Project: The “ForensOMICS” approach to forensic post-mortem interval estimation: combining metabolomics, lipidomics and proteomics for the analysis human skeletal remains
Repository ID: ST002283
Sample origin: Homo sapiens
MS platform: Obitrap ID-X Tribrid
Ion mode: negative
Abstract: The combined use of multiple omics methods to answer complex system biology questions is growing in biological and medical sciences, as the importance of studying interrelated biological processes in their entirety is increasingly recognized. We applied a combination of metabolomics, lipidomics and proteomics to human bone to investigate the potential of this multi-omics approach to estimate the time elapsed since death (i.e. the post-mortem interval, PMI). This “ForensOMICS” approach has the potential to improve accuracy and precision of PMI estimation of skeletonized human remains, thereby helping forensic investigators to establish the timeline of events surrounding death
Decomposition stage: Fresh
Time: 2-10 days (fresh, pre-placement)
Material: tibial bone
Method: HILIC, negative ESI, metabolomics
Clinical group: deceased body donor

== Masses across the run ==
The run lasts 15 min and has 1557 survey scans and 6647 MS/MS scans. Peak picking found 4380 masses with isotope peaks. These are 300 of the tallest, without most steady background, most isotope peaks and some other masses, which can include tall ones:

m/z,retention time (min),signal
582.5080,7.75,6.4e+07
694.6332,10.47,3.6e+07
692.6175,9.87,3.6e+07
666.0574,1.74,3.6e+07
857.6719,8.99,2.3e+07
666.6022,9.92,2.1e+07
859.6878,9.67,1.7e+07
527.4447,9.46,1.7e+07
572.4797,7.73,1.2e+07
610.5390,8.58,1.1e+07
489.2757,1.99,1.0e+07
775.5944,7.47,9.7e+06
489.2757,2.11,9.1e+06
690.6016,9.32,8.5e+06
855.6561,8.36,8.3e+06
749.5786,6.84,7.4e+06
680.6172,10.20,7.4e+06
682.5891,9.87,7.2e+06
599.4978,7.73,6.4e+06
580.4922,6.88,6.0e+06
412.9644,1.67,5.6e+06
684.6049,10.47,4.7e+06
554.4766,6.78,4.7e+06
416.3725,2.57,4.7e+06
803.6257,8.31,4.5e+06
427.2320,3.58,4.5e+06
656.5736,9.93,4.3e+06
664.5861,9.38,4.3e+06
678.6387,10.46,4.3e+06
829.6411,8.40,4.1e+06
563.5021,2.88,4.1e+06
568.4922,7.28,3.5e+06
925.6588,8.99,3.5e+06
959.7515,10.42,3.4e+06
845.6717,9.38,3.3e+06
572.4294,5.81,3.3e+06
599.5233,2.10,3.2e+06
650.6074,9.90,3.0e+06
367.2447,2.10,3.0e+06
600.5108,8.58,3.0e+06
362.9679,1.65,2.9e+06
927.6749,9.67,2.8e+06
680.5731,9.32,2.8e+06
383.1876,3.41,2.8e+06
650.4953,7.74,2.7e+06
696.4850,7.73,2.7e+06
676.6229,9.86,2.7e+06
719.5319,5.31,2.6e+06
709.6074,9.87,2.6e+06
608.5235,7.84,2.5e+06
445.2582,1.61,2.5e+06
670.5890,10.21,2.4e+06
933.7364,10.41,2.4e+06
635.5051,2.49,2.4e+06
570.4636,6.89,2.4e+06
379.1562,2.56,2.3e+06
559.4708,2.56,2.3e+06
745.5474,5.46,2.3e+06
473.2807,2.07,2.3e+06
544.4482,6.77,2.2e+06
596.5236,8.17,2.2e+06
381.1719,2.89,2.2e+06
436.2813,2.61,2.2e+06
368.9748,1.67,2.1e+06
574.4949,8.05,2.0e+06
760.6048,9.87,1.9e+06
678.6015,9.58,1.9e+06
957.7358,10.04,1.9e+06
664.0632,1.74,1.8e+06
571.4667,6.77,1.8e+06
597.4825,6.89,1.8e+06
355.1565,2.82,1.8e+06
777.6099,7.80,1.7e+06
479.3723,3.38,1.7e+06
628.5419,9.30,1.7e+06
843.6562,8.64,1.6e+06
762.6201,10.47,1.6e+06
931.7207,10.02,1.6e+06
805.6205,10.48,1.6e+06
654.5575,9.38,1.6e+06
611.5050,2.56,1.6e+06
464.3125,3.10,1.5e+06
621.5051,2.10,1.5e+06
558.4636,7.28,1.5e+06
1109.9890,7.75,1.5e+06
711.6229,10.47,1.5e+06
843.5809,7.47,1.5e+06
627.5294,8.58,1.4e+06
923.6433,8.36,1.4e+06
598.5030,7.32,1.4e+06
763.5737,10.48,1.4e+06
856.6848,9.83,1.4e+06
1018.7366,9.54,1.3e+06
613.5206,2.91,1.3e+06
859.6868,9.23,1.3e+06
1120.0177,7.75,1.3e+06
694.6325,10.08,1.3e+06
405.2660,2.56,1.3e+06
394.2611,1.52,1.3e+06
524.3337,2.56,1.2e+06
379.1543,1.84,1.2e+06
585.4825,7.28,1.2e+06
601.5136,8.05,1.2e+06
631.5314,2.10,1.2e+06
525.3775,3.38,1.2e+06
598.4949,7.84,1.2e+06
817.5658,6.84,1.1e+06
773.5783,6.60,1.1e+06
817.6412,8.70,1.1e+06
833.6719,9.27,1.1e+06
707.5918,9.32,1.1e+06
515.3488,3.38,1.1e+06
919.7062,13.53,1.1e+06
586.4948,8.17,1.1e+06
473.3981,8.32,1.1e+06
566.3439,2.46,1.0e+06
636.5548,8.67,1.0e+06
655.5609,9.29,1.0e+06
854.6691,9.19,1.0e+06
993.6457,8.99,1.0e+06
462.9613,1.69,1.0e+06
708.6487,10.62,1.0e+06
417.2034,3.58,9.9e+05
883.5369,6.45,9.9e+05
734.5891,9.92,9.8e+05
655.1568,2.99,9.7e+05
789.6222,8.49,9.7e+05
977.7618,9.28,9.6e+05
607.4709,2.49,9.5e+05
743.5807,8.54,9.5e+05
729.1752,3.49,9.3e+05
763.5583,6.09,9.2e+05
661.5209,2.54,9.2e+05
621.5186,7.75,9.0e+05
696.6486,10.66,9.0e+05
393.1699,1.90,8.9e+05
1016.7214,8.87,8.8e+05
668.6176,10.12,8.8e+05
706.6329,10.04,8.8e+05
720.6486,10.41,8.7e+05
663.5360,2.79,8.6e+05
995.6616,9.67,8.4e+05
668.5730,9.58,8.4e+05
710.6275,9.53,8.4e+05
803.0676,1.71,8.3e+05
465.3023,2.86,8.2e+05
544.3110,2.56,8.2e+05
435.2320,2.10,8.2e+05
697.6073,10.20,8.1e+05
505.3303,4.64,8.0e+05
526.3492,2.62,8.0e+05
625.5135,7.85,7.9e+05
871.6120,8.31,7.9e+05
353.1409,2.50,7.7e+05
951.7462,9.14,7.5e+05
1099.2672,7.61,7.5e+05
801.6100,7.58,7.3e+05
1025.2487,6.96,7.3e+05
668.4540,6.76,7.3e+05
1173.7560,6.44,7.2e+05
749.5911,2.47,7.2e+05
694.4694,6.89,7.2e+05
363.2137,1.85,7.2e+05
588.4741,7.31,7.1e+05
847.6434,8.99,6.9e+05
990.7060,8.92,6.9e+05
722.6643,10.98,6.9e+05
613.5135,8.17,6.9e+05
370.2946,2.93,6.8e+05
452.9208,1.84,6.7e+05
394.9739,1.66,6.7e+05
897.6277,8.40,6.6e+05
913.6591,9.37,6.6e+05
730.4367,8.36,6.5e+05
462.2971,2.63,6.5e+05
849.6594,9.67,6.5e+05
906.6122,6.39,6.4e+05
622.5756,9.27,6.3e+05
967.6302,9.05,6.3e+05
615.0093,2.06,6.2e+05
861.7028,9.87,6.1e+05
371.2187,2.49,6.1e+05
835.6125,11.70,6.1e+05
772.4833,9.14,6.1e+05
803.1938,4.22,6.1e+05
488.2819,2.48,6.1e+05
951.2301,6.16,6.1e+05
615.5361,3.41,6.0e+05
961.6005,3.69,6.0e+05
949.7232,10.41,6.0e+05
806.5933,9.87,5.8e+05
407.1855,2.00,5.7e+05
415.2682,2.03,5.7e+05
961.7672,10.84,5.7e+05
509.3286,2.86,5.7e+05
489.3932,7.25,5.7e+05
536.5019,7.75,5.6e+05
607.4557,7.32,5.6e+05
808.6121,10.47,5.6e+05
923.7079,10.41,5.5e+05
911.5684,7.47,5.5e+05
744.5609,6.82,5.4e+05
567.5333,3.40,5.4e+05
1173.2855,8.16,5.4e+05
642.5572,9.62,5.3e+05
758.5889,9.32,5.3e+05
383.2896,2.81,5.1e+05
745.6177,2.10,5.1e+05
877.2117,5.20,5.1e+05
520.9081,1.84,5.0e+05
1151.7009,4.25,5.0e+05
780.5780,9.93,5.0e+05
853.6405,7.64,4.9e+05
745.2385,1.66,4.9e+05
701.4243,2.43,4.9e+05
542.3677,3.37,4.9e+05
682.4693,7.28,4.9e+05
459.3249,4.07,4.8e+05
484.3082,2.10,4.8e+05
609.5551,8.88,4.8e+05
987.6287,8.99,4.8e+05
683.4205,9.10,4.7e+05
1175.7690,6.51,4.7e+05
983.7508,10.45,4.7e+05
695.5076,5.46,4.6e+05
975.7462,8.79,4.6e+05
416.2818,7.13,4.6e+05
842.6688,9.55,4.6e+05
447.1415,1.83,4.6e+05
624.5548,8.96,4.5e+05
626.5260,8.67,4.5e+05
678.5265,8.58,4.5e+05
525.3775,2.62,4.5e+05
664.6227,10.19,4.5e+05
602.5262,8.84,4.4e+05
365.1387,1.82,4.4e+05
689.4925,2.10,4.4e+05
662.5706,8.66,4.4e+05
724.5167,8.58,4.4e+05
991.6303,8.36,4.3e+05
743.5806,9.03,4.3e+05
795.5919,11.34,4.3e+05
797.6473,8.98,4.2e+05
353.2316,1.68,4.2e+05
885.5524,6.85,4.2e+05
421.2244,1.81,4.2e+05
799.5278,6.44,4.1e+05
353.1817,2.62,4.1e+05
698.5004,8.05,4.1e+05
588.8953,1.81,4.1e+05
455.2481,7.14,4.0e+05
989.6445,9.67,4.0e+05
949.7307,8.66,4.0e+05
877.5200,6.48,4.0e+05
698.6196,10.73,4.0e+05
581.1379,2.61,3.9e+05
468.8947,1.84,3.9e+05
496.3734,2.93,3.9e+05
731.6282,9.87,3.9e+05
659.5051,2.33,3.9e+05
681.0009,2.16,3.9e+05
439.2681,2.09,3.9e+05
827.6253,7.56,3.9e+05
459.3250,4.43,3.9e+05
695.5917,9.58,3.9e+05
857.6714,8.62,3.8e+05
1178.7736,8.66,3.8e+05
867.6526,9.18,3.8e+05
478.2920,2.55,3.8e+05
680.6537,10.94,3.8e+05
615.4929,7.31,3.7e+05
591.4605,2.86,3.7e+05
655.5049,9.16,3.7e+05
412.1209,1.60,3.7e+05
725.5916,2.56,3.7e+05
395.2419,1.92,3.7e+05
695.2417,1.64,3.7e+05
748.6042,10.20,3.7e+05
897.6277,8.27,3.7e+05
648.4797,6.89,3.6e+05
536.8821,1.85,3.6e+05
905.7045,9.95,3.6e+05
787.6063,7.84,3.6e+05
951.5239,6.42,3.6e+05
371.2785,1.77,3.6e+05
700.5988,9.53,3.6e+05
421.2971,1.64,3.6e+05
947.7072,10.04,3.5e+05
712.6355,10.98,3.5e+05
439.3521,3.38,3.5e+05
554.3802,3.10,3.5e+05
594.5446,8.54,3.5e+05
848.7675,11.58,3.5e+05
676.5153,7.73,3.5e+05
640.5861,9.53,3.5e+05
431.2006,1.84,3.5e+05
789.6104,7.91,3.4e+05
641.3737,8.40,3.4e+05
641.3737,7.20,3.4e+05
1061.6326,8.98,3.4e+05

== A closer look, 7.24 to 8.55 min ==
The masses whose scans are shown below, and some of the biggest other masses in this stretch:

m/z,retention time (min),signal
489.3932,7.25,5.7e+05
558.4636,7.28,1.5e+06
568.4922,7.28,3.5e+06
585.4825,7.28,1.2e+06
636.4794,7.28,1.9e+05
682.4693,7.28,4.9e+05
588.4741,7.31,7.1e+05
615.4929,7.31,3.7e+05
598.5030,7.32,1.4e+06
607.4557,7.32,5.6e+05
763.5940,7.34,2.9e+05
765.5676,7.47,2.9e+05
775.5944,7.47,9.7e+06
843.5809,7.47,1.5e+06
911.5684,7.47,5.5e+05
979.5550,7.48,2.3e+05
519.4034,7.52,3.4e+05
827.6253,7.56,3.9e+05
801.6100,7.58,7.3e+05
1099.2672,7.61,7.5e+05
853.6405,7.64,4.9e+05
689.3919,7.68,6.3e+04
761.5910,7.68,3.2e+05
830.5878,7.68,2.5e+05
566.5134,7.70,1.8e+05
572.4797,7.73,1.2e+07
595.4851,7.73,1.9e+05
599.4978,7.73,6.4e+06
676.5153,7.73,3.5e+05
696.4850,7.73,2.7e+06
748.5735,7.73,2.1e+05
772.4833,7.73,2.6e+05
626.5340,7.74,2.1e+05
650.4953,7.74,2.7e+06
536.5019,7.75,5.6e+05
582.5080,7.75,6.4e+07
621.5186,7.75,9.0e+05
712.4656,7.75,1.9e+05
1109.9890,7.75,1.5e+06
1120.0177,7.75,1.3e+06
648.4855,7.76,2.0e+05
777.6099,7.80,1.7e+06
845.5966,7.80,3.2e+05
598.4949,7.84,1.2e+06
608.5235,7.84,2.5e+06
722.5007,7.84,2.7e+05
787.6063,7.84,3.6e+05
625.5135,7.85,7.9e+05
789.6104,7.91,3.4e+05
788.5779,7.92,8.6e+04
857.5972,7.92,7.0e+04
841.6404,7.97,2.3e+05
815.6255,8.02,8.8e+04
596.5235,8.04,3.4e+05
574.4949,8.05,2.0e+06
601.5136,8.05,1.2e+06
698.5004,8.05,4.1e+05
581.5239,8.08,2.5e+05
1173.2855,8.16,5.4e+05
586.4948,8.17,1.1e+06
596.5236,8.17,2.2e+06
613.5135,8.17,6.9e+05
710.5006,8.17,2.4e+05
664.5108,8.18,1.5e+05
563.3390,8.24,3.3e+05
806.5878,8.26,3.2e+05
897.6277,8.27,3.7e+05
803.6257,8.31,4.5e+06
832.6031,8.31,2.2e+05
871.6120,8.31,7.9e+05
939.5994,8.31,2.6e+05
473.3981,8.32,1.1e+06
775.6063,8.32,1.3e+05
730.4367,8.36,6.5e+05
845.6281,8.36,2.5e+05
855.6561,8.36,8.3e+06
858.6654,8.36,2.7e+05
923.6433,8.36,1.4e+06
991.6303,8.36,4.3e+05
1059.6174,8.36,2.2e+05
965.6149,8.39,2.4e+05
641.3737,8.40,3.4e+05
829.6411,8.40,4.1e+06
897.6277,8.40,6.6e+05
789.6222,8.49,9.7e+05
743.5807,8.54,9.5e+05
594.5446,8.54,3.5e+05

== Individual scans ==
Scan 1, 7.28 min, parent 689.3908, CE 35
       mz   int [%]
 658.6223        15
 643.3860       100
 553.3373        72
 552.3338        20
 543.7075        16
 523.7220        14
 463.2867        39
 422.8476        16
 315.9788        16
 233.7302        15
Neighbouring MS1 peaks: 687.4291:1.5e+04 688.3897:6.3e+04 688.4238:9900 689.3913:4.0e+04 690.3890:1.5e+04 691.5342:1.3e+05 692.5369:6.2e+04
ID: Neutral losses: CH2O2 to 643.3860. Tentative formulas, best first: C37H58N2O8P-, score 0.19; C33H57N2O13-, score 0.11.

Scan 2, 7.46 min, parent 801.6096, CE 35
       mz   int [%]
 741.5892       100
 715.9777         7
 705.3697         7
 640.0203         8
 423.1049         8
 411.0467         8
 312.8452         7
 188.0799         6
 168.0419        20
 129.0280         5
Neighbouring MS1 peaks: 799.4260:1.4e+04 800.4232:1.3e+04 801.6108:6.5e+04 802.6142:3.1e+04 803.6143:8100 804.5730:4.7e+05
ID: sphingomyelin; SM 38:2;O2; C43H85N2O6P; [M+HCOO]-.
Peaks: 168.0419: C4H11NO4P- | 741.5892: C42H82N2O6P- loss of C2H4O2

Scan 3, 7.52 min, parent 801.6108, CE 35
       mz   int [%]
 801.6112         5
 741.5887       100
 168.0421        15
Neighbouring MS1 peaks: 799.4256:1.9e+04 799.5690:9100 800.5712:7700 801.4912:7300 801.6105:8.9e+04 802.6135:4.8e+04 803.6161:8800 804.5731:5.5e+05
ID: Level 3: SM 38:2;O2 | C43H85N2O6P | [M+HCOO]-. Sum composition; the individual chains are not resolved.
Peaks: 168.0421: C4H11NO4P- | 741.5887: C42H82N2O6P- loss of C2H4O2 | 801.6112: C44H86N2O8P- precursor

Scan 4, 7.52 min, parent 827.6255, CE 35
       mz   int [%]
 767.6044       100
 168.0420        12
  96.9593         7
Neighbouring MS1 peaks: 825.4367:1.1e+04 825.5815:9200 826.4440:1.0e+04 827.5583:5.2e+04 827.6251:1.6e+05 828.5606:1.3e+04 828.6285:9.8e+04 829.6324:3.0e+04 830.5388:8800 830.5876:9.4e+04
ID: Fragments are those of a sphingomyelin. Mass fits SM 40:3;O2, C45H87N2O6P, as [M+HCOO]-. Sum composition; the individual chains are not resolved.
Peaks: 168.0420: C4H11NO4P- | 767.6044: C44H84N2O6P- loss of C2H4O2

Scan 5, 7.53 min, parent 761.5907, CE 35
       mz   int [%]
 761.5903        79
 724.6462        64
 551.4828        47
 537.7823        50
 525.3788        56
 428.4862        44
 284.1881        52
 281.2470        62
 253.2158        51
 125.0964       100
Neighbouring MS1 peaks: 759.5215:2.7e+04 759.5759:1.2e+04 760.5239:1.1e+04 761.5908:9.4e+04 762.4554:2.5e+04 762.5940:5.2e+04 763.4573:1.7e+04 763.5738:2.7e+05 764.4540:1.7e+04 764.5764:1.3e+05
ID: The ion is C46H81O8-. This scan alone may not settle the call.

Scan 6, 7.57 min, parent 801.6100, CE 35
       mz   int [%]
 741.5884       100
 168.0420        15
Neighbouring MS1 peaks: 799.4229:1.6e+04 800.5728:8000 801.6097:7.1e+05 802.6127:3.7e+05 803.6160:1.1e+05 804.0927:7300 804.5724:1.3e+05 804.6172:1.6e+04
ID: Likely formula C43H85N2O6P ([M+HCOO]-, ion C44H86N2O8P-). Likely class: Sphingolipids.
Peaks: 168.0420: C4H11NO4P- | 741.5884: C42H82N2O6P- loss of C2H4O2

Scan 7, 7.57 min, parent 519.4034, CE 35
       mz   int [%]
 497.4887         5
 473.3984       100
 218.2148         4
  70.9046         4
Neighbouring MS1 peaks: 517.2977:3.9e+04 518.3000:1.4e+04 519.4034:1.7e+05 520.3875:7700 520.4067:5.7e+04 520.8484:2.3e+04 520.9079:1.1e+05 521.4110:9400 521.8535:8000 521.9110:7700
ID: Ion formula probably C32H55O5-.
Peaks: 473.3984: C31H53O3- loss of CH2O2

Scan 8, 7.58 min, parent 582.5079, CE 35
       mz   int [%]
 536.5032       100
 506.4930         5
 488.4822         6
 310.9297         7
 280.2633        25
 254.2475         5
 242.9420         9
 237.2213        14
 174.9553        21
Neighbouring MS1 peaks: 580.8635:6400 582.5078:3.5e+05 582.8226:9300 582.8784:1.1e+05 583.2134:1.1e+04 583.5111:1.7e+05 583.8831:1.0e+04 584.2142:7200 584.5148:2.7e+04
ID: The ion is C35H68NO5-. Likely class: Sphingolipids.
Peaks: 237.2213: C16H29O- | 254.2475: C16H32NO- | 280.2633: C18H34NO- | 488.4822: C33H62NO- loss of C2H6O4 | 506.4930: C33H64NO2- loss of C2H4O3 | 536.5032: C34H66NO3- loss of CH2O2

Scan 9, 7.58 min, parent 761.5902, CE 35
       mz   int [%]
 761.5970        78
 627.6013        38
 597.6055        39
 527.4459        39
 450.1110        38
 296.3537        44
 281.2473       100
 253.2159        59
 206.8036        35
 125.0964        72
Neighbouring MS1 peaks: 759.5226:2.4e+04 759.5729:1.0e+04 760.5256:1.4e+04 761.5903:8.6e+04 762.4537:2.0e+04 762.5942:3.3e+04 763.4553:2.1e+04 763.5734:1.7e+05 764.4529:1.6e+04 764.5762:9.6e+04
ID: The ion is C46H81O8-. This scan alone may not settle the call.

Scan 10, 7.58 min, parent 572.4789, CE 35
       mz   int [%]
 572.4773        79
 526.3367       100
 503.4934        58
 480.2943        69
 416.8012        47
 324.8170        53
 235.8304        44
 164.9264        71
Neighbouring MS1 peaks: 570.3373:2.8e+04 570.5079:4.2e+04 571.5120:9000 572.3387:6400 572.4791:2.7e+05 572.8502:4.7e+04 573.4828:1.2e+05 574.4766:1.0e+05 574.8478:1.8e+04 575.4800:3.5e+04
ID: Elutes with scan 8, and the two masses fit one molecule, C34H67NO3, as [M+HCOO]- there and [M+Cl]- here. That would make the ion C34H67ClNO3-.

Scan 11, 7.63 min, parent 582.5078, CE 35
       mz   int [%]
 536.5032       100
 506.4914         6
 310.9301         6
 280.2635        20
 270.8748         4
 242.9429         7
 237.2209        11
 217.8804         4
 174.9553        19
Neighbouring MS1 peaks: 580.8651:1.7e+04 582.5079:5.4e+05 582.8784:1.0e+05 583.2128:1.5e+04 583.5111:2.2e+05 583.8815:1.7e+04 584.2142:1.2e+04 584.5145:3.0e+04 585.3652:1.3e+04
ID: The ion is C35H68NO5-. Likely class: Sphingolipids.
Peaks: 237.2209: C16H29O- | 280.2635: C18H34NO- | 506.4914: C33H64NO2- loss of C2H4O3 | 536.5032: C34H66NO3- loss of CH2O2

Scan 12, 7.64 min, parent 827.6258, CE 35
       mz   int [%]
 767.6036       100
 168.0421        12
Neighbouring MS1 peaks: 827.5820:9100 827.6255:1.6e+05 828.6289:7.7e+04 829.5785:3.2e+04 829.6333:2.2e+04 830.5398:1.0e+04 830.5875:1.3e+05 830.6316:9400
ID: [M+HCOO]- of SM 40:3;O2, C45H87N2O6P (rule-based lipid annotation). Only the total of carbons and double bonds is known.
Peaks: 168.0421: C4H11NO4P- | 767.6036: C44H84N2O6P- loss of C2H4O2

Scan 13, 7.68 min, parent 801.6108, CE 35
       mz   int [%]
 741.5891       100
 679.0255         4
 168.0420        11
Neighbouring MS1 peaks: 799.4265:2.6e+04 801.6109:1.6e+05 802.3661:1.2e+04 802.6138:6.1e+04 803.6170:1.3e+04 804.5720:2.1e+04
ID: Fragments are those of a sphingomyelin. Mass fits SM 38:2;O2, C43H85N2O6P, as [M+HCOO]-.
Peaks: 168.0420: C4H11NO4P- | 741.5891: C42H82N2O6P- loss of C2H4O2

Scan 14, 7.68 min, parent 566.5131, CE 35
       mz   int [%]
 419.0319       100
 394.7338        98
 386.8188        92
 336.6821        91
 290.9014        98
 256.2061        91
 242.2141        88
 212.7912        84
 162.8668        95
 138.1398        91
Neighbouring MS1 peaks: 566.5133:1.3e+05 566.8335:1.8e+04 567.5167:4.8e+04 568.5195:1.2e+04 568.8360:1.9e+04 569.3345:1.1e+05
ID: Reads as inorganic or metal-containing ion.

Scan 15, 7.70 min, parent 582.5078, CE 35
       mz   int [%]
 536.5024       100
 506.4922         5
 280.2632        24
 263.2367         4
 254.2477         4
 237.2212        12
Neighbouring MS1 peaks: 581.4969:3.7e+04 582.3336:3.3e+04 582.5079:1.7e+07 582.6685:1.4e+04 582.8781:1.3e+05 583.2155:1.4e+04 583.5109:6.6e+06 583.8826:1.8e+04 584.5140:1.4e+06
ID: The ion is C35H68NO5-. Likely class: Sphingolipids.
Peaks: 237.2212: C16H29O- | 254.2477: C16H32NO- | 263.2367: C18H31O- | 280.2632: C18H34NO- | 506.4922: C33H64NO2- loss of C2H4O3 | 536.5024: C34H66NO3- loss of CH2O2

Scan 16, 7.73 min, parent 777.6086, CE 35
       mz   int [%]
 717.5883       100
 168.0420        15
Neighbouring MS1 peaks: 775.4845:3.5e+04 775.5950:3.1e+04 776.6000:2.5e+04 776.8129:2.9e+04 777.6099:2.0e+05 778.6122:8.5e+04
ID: Fragments are those of a sphingomyelin. Mass fits SM 36:0;O2, C41H85N2O6P, as [M+HCOO]-.
Peaks: 168.0420: C4H11NO4P- | 717.5883: C40H82N2O6P- loss of C2H4O2

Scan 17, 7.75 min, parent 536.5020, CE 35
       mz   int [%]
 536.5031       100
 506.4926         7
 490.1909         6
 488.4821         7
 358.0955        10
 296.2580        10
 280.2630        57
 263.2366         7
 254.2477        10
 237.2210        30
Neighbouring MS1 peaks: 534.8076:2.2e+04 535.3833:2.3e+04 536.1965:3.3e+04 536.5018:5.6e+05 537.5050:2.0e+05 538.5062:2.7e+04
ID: Comes out with scan 8, and together they fit one molecule, C34H67NO3, as [M+HCOO]- there and [M-H]- here. [M-H]- of Cer 34:1;O2, C34H67NO3; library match, given at the level the spectrum supports. (ceramide).
Peaks: 237.2210: C16H29O- | 254.2477: C16H32NO- | 263.2366: C18H31O- | 280.2630: C18H34NO- | 296.2580: C18H34NO2- | 488.4821: C33H62NO- loss of CH4O2 | 506.4926: C33H64NO2- loss of CH2O | 536.5031: C34H66NO3- precursor

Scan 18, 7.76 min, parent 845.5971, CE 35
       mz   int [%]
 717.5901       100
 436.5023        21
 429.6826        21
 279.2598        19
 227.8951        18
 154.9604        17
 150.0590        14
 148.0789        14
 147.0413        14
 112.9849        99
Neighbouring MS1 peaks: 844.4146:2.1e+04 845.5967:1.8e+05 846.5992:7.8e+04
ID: Appears at about the same time as scan 16, and the two masses fit one molecule, C41H85N2O6P, as [M+HCOO]- there and [M+HCOO+HCOONa]- here. The ion is then C43H87N2NaO10P-.
Peaks: 112.9849: C2H2NaO4-

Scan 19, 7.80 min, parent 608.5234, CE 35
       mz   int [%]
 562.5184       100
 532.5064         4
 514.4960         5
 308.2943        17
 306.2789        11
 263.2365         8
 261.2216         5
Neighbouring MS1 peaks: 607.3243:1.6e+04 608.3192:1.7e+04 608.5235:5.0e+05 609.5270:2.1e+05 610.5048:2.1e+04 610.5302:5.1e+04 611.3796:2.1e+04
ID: The ion is C37H70NO5-.
Peaks: 261.2216: C18H29O- | 263.2365: C18H31O- | 306.2789: C20H36NO- | 308.2943: C20H38NO- | 514.4960: C35H64NO- loss of C2H6O4 | 532.5064: C35H66NO2- loss of C2H4O3 | 562.5184: C36H68NO3- loss of CH2O2

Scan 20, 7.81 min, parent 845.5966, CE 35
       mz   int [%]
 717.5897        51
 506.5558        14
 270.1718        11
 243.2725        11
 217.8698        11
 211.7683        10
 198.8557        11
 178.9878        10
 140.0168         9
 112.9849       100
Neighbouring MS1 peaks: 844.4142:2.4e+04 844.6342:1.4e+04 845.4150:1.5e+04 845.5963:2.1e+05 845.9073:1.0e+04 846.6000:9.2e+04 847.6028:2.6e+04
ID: Appears at about the same time as scan 16, and together they fit one molecule, C41H85N2O6P, as [M+HCOO]- there and [M+HCOO+HCOONa]- here. The ion is then C43H87N2NaO10P-.
Peaks: 112.9849: C2H2NaO4-

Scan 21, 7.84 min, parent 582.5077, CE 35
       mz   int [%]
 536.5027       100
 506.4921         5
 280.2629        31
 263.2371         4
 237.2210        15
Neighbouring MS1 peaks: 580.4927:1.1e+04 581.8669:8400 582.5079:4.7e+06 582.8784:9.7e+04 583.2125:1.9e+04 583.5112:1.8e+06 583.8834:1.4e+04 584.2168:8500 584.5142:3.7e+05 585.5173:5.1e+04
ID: Appears at about the same time as scan 17, and the two masses fit one molecule, C34H67NO3, as [M-H]- there and [M+HCOO]- here. That would make the ion C35H68NO5-.
Peaks: 237.2210: C16H29O- | 263.2371: C18H31O- | 280.2629: C18H34NO- | 506.4921: C33H64NO2- loss of C2H4O3 | 536.5027: C34H66NO3- loss of CH2O2

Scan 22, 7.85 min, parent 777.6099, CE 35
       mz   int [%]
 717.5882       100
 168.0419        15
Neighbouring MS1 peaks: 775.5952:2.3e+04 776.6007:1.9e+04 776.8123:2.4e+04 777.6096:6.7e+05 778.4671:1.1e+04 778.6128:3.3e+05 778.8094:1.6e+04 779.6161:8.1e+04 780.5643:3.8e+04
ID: Lipid SM 36:0;O2 (C41H85N2O6P, [M+HCOO]-); chains and positions are not fixed.
Peaks: 168.0419: C4H11NO4P- | 717.5882: C40H82N2O6P- loss of C2H4O2

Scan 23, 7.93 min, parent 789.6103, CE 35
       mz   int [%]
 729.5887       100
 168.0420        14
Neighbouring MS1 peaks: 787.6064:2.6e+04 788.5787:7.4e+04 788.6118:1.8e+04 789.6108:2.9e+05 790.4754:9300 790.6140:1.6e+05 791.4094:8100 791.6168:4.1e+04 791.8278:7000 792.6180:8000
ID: [M+HCOO]- of SM 37:1;O2, C42H85N2O6P (rule-based lipid annotation).
Peaks: 168.0420: C4H11NO4P- | 729.5887: C41H82N2O6P- loss of C2H4O2

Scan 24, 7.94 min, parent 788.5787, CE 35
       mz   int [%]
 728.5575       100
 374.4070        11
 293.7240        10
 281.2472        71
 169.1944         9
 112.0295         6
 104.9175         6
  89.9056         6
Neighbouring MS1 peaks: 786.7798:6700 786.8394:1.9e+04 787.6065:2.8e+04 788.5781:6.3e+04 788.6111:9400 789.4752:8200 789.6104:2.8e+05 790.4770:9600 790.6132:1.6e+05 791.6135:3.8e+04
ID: Ion formula probably C43H83NO9P-.
Peaks: 169.1944: C12H25- | 281.2472: C18H33O2- | 728.5575: C41H79NO7P- loss of C2H4O2

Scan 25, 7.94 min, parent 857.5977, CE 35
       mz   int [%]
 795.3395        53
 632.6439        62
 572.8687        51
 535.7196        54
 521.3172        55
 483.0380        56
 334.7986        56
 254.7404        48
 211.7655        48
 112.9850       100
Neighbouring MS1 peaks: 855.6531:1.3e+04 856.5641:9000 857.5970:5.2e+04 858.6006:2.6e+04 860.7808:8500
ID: Elutes with scan 23, and the two masses fit one molecule, C42H85N2O6P, as [M+HCOO]- there and [M+HCOO+HCOONa]- here. The ion is then C44H87N2NaO10P-.

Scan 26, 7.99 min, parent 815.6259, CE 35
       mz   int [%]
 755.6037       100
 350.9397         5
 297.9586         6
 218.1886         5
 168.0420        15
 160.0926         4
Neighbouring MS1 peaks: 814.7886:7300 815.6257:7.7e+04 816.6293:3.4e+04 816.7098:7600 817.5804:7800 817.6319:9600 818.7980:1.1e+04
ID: [M+HCOO]- of SM 39:2;O2, C44H87N2O6P (rule-based lipid annotation). Sum composition; the individual chains are not resolved.
Peaks: 168.0420: C4H11NO4P- | 755.6037: C43H84N2O6P- loss of C2H4O2

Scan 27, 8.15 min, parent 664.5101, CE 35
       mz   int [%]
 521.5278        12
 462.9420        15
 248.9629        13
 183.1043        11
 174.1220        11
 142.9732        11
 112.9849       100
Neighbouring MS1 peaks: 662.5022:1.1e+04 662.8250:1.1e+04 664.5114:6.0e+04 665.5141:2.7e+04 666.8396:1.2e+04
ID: The ion is C37H71NNaO7-. This ion alone may not settle the call.
Peaks: 112.9849: C2H2NaO4- | 521.5278: C35H69O2-

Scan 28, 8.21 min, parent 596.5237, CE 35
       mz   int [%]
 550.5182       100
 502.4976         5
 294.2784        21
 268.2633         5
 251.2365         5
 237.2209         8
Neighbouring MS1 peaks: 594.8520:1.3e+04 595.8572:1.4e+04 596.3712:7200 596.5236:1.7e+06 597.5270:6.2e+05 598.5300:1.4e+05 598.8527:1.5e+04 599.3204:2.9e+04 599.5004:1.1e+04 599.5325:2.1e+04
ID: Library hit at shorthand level: Cer 35:1;O2 | C35H69NO3 | [M+HCOO]-. Sum composition; the individual chains are not resolved. Belongs to ceramide.
Peaks: 237.2209: C16H29O- | 251.2365: C17H31O- | 268.2633: C17H34NO- | 294.2784: C19H36NO- | 502.4976: C34H64NO- loss of C2H6O4 | 550.5182: C35H68NO3- loss of CH2O2

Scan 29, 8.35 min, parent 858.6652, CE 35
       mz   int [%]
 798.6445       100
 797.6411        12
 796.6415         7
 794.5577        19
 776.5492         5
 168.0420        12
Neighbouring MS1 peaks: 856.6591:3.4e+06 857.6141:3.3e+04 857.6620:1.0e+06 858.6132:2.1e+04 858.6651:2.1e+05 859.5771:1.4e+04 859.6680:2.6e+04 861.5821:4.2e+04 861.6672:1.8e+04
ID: Probably HexCer 40:1;O3, C46H89NO9, as [M+CH3COO]-.
Peaks: 797.6411: C47H89O9- loss of CH3NO2 | 798.6445: C46H88NO9- loss of C2H4O2

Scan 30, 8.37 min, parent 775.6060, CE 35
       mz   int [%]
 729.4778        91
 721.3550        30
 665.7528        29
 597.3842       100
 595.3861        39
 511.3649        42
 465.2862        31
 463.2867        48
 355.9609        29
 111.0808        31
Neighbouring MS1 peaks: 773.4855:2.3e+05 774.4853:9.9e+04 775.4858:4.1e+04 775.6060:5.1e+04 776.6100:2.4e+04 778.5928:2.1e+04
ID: The ion is C47H83O8-. This scan alone may not settle the call. Much of the strong signal is not assigned to this ion.

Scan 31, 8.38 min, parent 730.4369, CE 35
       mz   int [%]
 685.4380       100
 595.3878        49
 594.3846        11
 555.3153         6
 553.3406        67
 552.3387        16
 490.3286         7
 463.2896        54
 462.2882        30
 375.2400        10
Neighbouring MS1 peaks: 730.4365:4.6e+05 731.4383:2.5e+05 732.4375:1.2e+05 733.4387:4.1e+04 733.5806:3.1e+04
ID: Tentative formulas, best first: C37H64NO13-, score 0.22.

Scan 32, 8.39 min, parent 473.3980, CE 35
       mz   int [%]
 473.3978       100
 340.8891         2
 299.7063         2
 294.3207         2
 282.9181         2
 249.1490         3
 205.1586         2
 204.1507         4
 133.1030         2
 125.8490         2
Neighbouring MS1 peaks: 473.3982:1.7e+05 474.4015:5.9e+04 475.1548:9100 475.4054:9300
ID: Ion formula probably C31H53O3-.
Structure candidates for C31H54O3 [M-H]-, most likely first: 0.23 hexadecyl 3,5-ditert-butyl-4-hydroxybenzoate, CCCCCCCCCCCCCCCCOC(=O)c1cc(C(C)(C)C)c(O)c(C(C)(C)C)c1 | 0.10 hexadecyl 3,5-dibutyl-4-hydroxybenzoate, CCCCCCCCCCCCCCCCOC(=O)c1cc(CCCC)c(O)c(CCCC)c1 | 0.08 hexadecan-7-yl 3,5-dibutyl-4-hydroxybenzoate, CCCCCCCCCC(CCCCCC)OC(=O)c1cc(CCCC)c(O)c(CCCC)c1 | 0.07 hexadecyl 4-hydroxy-3,5-bis(2-methylpropyl)benzoate, CCCCCCCCCCCCCCCCOC(=O)c1cc(CC(C)C)c(O)c(CC(C)C)c1 | 0.06 hexadecyl 2,5-ditert-butyl-4-hydroxybenzoate, CCCCCCCCCCCCCCCCOC(=O)c1cc(C(C)(C)C)c(O)cc1C(C)(C)C | 0.46 not listed
Peaks: 133.1030: C10H13- | 205.1586: C14H21O- | 249.1490: C15H21O3- | 473.3978: C31H53O3- precursor

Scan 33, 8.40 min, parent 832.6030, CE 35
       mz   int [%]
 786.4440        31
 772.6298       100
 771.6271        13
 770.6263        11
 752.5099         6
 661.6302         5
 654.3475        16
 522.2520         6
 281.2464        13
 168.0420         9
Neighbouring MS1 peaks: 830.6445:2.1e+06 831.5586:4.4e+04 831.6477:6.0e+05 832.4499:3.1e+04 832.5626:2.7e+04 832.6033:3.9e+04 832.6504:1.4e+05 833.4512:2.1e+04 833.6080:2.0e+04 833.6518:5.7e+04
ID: The ion is C45H87NO10P-. This scan alone may not settle the call. The spectrum may be mixed.

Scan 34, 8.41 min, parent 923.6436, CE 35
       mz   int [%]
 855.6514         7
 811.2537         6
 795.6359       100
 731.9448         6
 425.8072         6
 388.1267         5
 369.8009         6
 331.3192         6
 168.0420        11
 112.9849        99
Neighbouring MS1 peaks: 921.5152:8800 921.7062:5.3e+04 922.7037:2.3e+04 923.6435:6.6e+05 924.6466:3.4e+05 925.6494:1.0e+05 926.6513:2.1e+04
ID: Ion formula probably C49H93N2NaO10P-. This ion alone may not settle the call.
Peaks: 112.9849: C2H2NaO4- | 331.3192: C20H43O3-

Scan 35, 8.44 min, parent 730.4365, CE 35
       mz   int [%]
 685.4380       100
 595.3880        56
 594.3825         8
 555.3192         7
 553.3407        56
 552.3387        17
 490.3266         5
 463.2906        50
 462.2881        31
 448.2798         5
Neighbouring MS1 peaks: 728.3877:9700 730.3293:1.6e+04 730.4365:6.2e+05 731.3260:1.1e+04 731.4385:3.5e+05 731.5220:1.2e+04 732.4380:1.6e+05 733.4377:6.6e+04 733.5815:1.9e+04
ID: Tentative formulas, best first: C37H64NO13-, score 0.23.

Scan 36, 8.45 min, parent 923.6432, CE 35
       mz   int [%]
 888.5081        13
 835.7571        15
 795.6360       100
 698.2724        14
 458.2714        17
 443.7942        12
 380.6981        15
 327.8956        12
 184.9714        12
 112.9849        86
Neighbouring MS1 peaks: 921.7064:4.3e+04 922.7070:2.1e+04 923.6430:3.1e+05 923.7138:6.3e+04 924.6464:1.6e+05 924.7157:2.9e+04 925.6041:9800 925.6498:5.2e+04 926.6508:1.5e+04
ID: Ion formula probably C49H93N2NaO10P-. This ion alone may not settle the call.
Peaks: 112.9849: C2H2NaO4-

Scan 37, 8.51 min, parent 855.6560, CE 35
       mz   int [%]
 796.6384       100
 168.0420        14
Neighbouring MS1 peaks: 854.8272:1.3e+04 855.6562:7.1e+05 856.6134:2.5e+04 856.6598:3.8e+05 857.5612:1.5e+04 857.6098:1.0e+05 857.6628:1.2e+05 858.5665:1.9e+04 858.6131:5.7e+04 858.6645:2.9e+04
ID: Ion formula probably C48H92N2O8P-. This scan alone may not settle the call.
Peaks: 168.0420: C4H11NO4P-

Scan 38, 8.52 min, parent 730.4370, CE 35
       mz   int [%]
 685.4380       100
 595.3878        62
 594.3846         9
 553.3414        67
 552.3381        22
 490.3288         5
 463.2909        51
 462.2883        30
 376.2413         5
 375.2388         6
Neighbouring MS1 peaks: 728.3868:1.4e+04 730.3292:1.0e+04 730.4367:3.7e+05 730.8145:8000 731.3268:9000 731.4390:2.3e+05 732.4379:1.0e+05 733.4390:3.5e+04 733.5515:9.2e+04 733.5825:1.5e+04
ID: Tentative formulas, best first: C37H64NO13-, score 0.20.

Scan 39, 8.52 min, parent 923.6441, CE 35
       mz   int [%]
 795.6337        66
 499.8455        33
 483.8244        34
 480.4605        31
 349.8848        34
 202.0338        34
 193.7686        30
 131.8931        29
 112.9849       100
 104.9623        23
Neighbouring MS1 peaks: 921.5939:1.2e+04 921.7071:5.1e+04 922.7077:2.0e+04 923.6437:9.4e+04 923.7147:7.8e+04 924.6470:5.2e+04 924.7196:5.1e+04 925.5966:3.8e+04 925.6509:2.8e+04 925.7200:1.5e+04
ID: Elutes with scan 37, and the two masses fit one molecule, C47H91N2O6P, as [M+HCOO]- there and [M+HCOO+HCOONa]- here. The ion is then C49H93N2NaO10P-.
Peaks: 112.9849: C2H2NaO4-

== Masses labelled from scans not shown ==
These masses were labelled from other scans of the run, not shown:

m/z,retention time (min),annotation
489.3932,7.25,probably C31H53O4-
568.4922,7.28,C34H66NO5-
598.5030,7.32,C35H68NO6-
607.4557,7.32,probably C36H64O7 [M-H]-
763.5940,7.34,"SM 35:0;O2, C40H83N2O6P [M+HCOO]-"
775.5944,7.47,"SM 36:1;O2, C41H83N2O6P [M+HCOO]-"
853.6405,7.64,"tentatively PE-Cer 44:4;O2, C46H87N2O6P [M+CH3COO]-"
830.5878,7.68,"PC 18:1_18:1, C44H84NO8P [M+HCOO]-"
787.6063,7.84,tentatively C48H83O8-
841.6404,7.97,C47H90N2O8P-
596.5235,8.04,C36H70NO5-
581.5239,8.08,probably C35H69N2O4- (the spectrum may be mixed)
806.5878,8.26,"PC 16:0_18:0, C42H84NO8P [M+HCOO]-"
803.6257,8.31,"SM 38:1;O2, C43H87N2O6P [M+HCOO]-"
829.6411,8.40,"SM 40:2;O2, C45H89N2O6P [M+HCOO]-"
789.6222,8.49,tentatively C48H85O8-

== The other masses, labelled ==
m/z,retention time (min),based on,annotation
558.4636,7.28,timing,probably [M+Cl]- of the molecule that gives 568.4922 (C33H65NO3)
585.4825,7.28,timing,probably [M+NO3]- of the molecule that gives 568.4922 (C33H65NO3)
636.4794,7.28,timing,probably [M+HCOO+HCOONa]- of the molecule that gives 568.4922 (C33H65NO3)
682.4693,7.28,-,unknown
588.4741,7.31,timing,probably [M+Cl]- of the molecule that gives 598.5030 (C34H67NO4)
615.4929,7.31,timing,probably [M+NO3]- of the molecule that gives 598.5030 (C34H67NO4)
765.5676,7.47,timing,probably [M+Cl]- of the molecule that gives 775.5944 (SM 36:1;O2)
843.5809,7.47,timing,probably [M+HCOO+HCOONa]- of the molecule that gives 775.5944 (SM 36:1;O2)
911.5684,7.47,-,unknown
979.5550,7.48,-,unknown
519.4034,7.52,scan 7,tentatively C32H55O5-
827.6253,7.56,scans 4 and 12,"SM 40:3;O2, C45H87N2O6P [M+HCOO]-"
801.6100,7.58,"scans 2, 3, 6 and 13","SM 38:2;O2, C43H85N2O6P [M+HCOO]-"
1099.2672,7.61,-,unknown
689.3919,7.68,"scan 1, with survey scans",probably an isotope peak of 688.3896
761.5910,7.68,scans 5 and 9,probably C46H81O8-
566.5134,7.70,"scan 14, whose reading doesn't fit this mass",unknown
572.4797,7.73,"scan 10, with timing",probably [M+Cl]- of the molecule that gives 536.5019 (putatively Cer 34:1;O2)
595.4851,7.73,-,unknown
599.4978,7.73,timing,probably [M+NO3]- of the molecule that gives 536.5019 (putatively Cer 34:1;O2)
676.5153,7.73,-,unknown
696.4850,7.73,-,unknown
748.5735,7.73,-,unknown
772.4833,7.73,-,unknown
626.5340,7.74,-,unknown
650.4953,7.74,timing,probably [M+CF3COO]- of the molecule that gives 536.5019 (putatively Cer 34:1;O2)
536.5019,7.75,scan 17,"putatively Cer 34:1;O2, C34H67NO3 [M-H]-"
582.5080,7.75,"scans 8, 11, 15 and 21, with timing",probably [M+HCOO]- of the molecule that gives 536.5019 (putatively Cer 34:1;O2)
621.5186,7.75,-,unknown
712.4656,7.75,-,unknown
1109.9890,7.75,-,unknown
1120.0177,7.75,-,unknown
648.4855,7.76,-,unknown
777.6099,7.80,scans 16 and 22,"SM 36:0;O2, C41H85N2O6P [M+HCOO]-"
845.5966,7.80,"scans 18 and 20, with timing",probably [M+HCOO+HCOONa]- of the molecule that gives 777.6099 (SM 36:0;O2)
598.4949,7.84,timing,probably [M+Cl]- of the molecule that gives 608.5235 (C36H69NO3)
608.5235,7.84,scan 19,"C37H70NO5-, which with 598.4949 and 625.5135 fits [M+HCOO]- of C36H69NO3"
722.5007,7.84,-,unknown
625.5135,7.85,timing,probably [M+NO3]- of the molecule that gives 608.5235 (C36H69NO3)
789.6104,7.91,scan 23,"SM 37:1;O2, C42H85N2O6P [M+HCOO]-"
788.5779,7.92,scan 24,tentatively C43H83NO9P-
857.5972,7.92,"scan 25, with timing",probably [M+HCOO+HCOONa]- of the molecule that gives 789.6104 (SM 37:1;O2)
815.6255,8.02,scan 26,"SM 39:2;O2, C44H87N2O6P [M+HCOO]-"
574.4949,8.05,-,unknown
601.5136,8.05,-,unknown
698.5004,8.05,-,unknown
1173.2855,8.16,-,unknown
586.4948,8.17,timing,probably [M+Cl]- of the molecule that gives 596.5236 (putatively Cer 35:1;O2)
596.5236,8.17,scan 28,"putatively Cer 35:1;O2, C35H69NO3 [M+HCOO]-"
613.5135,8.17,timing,probably [M+NO3]- of the molecule that gives 596.5236 (putatively Cer 35:1;O2)
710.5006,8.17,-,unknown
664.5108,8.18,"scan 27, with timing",probably [M+HCOO+HCOONa]- of the molecule that gives 596.5236 (putatively Cer 35:1;O2)
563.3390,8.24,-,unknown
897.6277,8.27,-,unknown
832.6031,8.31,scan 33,probably C45H87NO10P- (the spectrum may be mixed)
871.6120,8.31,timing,probably [M+HCOO+HCOONa]- of the molecule that gives 803.6257 (SM 38:1;O2)
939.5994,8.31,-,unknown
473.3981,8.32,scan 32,tentatively C31H53O3-
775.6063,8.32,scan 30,probably C47H83O8- (the spectrum may be mixed)
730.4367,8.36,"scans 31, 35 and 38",unknown
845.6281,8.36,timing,probably [M+Cl]- of the molecule that gives 855.6561 (tentatively C47H91N2O6P)
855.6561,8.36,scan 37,"tentatively C48H92N2O8P-, which with 845.6281 and 923.6433 fits [M+HCOO]- of C47H91N2O6P"
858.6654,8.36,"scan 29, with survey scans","probably an isotope peak of 855.6561, and not the ion that its scan alone suggests"
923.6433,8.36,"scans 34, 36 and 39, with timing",probably [M+HCOO+HCOONa]- of the molecule that gives 855.6561 (tentatively C47H91N2O6P)
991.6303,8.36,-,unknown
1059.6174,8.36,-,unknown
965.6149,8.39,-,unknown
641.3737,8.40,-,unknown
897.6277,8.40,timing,probably [M+HCOO+HCOONa]- of the molecule that gives 829.6411 (SM 40:2;O2)
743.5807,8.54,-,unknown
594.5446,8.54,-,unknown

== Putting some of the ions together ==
- At 7.28 min, 4 masses probably come from one molecule, C33H65NO3: 568.4922 [M+HCOO]-, 558.4636 [M+Cl]-, 585.4825 [M+NO3]- and 636.4794 [M+HCOO+HCOONa]-.
- At 7.32 min, 3 masses probably come from one molecule, C34H67NO4: 598.5030 [M+HCOO]-, 588.4741 [M+Cl]- and 615.4929 [M+NO3]-.
- At 7.47 min, 3 masses probably come from one molecule, SM 36:1;O2 (C41H83N2O6P): 775.5944 [M+HCOO]-, 765.5676 [M+Cl]- and 843.5809 [M+HCOO+HCOONa]-.
- At 7.75 min, 5 masses probably come from one molecule, putatively Cer 34:1;O2 (C34H67NO3): 536.5019 [M-H]-, 582.5080 [M+HCOO]-, 572.4797 [M+Cl]-, 599.4978 [M+NO3]- and 650.4953 [M+CF3COO]-.
- At 7.80 min, 2 masses probably come from one molecule, SM 36:0;O2 (C41H85N2O6P): 777.6099 [M+HCOO]- and 845.5966 [M+HCOO+HCOONa]-.
- At 7.84 min, 3 masses probably come from one molecule, C36H69NO3: 608.5235 [M+HCOO]-, 598.4949 [M+Cl]- and 625.5135 [M+NO3]-.
- At 7.91 min, 2 masses probably come from one molecule, SM 37:1;O2 (C42H85N2O6P): 789.6104 [M+HCOO]- and 857.5972 [M+HCOO+HCOONa]-.
- At 8.17 min, 4 masses probably come from one molecule, putatively Cer 35:1;O2 (C35H69NO3): 596.5236 [M+HCOO]-, 586.4948 [M+Cl]-, 613.5135 [M+NO3]- and 664.5108 [M+HCOO+HCOONa]-.
- At 8.31 min, 2 masses probably come from one molecule, SM 38:1;O2 (C43H87N2O6P): 803.6257 [M+HCOO]- and 871.6120 [M+HCOO+HCOONa]-.
- At 8.36 min, 3 masses probably come from one molecule, C47H91N2O6P: 855.6561 [M+HCOO]-, 845.6281 [M+Cl]- and 923.6433 [M+HCOO+HCOONa]-.
- At 8.40 min, 2 masses probably come from one molecule, SM 40:2;O2 (C45H89N2O6P): 829.6411 [M+HCOO]- and 897.6277 [M+HCOO+HCOONa]-.